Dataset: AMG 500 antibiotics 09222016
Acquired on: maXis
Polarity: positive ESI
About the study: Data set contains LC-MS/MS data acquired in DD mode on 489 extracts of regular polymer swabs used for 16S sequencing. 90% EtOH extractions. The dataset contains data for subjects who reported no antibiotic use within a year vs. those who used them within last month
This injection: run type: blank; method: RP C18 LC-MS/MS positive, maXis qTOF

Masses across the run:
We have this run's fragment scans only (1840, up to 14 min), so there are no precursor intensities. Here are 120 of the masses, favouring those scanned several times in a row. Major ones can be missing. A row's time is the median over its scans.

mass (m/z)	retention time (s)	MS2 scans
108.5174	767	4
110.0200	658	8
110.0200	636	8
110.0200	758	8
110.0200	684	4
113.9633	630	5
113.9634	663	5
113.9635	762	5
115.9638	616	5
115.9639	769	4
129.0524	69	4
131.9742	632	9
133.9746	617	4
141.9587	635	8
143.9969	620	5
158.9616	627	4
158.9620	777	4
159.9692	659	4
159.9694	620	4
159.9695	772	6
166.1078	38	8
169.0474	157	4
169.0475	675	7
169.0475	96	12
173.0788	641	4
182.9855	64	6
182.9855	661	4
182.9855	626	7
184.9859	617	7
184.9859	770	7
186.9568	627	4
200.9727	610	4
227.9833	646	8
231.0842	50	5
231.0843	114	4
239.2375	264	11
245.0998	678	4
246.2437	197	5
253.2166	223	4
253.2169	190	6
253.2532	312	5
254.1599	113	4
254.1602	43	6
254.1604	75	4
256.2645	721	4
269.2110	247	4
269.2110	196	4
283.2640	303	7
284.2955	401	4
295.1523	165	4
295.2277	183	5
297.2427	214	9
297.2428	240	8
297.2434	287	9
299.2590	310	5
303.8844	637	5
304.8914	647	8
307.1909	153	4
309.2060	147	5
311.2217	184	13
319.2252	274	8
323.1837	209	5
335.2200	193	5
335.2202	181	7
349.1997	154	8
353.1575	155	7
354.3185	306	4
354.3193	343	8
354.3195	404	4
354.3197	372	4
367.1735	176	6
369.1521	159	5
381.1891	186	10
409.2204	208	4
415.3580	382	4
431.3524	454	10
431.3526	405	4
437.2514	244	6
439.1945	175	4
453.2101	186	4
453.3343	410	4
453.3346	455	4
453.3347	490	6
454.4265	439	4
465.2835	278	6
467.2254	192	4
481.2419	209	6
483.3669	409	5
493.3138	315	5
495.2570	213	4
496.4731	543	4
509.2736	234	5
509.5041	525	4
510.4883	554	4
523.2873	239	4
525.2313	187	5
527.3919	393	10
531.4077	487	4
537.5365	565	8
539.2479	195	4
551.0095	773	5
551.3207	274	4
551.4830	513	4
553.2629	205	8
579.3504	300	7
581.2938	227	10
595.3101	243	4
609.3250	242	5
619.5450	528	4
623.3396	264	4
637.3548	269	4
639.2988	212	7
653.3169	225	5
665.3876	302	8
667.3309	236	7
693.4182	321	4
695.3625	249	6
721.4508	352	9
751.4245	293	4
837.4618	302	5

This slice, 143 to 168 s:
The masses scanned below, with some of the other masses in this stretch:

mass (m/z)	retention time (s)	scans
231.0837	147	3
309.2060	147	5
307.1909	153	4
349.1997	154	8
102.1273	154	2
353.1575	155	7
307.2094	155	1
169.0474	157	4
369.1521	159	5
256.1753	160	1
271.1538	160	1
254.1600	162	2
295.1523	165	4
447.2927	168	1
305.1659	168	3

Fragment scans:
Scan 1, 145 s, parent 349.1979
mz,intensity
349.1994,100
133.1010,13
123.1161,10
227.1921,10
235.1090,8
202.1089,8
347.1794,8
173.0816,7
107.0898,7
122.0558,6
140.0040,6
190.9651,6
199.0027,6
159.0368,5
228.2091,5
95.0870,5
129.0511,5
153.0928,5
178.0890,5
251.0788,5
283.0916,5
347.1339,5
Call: Low-mass fragments fit 133.1010 C10H13+, 123.1161 C9H15+. Formula: undetermined. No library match.

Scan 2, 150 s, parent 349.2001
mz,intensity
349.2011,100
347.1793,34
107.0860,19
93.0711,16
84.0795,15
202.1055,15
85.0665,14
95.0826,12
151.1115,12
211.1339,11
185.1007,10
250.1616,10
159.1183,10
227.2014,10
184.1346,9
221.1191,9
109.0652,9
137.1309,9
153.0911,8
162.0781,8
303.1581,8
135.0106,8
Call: Losses from the precursor: C2H6O to 303.1581. Low-mass fragments fit 109.0652 C7H9O+, 107.0860 C8H11+. Formula: undetermined. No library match.

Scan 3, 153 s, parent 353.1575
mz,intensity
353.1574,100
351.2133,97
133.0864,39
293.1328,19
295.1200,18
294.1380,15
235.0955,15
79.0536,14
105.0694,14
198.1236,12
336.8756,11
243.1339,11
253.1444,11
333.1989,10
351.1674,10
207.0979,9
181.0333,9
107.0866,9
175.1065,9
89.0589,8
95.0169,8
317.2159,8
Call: Best ion formula, uncertain: C16H26NaO7+.

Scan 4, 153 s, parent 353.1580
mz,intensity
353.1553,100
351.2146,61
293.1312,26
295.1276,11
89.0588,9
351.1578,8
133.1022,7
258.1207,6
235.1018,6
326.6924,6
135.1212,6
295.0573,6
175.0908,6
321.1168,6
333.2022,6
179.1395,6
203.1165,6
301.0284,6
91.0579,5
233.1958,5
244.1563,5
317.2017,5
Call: Low-mass fragments fit 89.0588 C4H9O2+. Formula: undetermined. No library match.

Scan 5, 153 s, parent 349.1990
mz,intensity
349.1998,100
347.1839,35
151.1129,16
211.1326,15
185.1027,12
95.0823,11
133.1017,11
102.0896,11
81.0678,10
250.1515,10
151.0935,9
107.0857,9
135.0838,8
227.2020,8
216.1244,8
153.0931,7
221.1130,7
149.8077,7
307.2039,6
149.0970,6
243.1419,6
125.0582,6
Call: Low-mass fragments fit 149.0970 C10H13O+, 133.1017 C10H13+, 107.0857 C8H11+. Formula: undetermined. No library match.

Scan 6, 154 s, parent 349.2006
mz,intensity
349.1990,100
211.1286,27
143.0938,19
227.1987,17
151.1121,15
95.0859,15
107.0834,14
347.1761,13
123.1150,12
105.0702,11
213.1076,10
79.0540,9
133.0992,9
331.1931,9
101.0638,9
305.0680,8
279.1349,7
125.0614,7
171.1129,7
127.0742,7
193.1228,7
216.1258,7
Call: Likely formula C20H28O5 ([M+H]+, ion C20H29O5+).

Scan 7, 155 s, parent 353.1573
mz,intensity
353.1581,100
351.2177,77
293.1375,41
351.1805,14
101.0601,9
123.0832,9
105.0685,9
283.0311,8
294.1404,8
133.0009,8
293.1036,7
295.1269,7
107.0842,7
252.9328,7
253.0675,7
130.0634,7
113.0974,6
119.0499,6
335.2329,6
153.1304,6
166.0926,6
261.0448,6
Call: Losses from the precursor: C2H4O2 to 293.1375. Low-mass fragments fit 101.0601 C5H9O2+. Formula: undetermined. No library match.

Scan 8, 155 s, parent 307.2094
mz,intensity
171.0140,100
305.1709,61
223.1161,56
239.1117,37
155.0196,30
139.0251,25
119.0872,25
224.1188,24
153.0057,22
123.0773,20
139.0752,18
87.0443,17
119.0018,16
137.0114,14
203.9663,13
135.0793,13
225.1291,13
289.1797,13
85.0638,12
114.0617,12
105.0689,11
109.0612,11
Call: Low-mass fragments fit 87.0443 C4H7O2+. Formula: undetermined. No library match.

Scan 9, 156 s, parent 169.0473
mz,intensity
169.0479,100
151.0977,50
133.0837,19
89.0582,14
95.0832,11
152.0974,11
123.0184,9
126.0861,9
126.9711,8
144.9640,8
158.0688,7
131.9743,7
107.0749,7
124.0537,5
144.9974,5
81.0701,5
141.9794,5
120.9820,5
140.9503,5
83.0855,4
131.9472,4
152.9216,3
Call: Low-mass fragments fit 123.0184 C5H3N2O2+. Formula: undetermined. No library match.

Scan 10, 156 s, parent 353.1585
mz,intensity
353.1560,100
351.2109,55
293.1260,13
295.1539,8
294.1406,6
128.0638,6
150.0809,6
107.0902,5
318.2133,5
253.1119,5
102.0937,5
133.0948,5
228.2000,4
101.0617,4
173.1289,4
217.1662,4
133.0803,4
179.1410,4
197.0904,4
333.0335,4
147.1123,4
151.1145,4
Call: Best ion formula, uncertain: C16H26NaO7+. This scan alone may not settle the call.

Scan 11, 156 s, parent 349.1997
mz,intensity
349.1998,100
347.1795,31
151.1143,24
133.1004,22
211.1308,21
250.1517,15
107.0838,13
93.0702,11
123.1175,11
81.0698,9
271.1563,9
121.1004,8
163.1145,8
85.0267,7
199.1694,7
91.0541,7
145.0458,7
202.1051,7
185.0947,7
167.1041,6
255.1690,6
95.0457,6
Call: Best ion formula, uncertain: C20H29O5+. This scan alone may not settle the call.

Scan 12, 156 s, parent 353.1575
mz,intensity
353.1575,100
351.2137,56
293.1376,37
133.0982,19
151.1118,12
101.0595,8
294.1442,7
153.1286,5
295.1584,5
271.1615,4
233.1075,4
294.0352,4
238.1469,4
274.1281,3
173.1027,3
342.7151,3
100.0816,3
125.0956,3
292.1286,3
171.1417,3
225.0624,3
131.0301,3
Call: Best ion formula, uncertain: C16H26NaO7+. (p = 0.57).
Peak formulas, by exact mass:
- 101.0595: C5H9O2+
- 125.0956: C8H13O+
- 151.1118: C10H15O+
- 353.1575: precursor

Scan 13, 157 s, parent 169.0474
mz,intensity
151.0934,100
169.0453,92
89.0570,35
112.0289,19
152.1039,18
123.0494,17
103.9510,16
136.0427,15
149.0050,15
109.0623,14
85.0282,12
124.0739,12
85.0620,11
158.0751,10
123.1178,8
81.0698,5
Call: Low-mass fragments fit 85.0282 C4H5O2+. Formula: undetermined. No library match.

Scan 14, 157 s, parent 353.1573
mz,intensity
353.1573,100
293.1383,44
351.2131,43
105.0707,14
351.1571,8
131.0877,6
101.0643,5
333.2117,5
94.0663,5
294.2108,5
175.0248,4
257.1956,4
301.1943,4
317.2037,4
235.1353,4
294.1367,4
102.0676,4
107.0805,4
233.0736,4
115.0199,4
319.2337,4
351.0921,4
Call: Best ion formula, uncertain: C16H26NaO7+.

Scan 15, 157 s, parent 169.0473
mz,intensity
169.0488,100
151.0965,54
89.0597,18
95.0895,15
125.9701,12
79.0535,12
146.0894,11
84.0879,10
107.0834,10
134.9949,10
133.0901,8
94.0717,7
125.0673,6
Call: Low-mass fragments fit 89.0597 C4H9O2+, 79.0535 C6H7+. Often a marker: 89.0597 (polyethylene glycol unit); isomers are possible. Formula: undetermined. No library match.

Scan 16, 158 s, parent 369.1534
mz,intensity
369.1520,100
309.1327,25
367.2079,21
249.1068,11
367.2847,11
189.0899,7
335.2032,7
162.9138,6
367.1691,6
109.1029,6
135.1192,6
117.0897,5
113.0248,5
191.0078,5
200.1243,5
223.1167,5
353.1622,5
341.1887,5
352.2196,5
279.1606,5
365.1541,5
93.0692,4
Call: Best ion formula, uncertain: C16H26NaO8+. This scan alone may not settle the call.

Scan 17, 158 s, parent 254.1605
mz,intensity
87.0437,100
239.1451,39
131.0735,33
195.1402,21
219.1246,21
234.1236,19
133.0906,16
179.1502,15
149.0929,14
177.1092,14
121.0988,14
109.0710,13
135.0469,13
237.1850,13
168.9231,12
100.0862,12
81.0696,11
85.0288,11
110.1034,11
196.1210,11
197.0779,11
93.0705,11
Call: Best ion formula, uncertain: C10H24NO6+. The call may need more than this one scan. Some main peaks are unassigned, so the spectrum may be mixed.

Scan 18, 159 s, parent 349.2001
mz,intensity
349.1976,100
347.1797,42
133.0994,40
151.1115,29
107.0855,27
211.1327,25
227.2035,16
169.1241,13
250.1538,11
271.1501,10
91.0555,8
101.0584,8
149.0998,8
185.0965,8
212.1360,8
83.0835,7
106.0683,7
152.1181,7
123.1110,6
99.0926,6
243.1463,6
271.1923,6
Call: Low-mass fragments fit 107.0855 C8H11+, 99.0926 C5H11N2+. Formula: undetermined. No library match.

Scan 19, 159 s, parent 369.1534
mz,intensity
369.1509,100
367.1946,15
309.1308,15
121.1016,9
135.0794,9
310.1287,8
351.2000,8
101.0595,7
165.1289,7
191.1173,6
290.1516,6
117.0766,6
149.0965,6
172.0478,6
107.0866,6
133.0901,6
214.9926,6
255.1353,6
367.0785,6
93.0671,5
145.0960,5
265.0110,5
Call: Best ion formula, uncertain: C16H26NaO8+. This scan alone may not settle the call.

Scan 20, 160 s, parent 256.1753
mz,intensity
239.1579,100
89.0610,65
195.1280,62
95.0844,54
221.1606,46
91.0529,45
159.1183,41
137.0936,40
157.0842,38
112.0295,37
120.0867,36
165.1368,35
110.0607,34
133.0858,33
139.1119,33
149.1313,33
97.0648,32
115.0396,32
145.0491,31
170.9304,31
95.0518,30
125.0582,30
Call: Low-mass fragments fit 110.0607 C6H8NO+. Formula: undetermined. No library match.

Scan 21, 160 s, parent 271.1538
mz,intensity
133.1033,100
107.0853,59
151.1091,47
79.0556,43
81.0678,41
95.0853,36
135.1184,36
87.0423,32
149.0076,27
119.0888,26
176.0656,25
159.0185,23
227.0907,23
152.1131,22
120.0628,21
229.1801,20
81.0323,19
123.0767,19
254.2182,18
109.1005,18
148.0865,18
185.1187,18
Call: Likely formula C14H22O5 ([M+H]+, ion C14H23O5+). Some main peaks are unassigned, so the spectrum may be mixed.

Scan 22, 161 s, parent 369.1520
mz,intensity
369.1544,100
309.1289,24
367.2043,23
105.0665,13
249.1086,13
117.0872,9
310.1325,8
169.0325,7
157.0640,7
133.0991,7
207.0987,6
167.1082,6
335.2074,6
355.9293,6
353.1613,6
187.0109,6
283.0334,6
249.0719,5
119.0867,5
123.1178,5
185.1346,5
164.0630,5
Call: Best ion formula, uncertain: C16H26NaO8+.

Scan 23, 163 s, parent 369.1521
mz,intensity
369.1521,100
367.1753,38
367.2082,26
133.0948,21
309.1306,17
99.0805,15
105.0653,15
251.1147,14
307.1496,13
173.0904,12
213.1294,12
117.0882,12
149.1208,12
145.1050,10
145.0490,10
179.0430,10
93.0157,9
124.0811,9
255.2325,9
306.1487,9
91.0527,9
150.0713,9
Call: Best ion formula, uncertain: C16H26NaO8+. This scan alone may not settle the call.

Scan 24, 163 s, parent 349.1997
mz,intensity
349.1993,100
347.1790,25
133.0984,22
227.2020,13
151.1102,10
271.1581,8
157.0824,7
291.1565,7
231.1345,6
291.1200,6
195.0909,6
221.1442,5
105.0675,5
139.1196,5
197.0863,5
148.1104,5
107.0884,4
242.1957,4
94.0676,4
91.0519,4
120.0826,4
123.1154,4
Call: Formula: undetermined. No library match.

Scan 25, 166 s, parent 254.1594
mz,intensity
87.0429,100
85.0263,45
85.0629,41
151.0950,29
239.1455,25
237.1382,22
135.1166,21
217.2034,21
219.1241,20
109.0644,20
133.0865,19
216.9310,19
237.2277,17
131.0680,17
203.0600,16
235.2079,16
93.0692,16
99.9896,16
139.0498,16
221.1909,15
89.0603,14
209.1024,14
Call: Losses from the precursor: C2H7N to 209.1024. Low-mass fragments fit 139.0498 C6H7N2O2+, 133.0865 C6H13O3+, 89.0603 C4H9O2+. Often a marker: 133.0865 (polyethylene glycol unit); isomers are possible. Formula: undetermined. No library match.

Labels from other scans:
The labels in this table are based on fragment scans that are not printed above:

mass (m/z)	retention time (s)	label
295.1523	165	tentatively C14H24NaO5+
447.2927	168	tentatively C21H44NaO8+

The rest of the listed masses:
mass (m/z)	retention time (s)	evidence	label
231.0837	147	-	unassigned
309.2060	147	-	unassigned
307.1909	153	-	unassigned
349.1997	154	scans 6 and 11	probably C20H28O5 [M+H]+
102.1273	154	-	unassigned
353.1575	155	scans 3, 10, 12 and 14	tentatively C16H26NaO7+
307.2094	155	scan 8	unassigned
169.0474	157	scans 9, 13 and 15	unassigned
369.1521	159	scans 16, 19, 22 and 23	tentatively C16H26NaO8+
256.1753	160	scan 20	unassigned
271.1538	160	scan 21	probably C14H22O5 [M+H]+ (the spectrum may be mixed)
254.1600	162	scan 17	tentatively C10H24NO6+ (the spectrum may be mixed)
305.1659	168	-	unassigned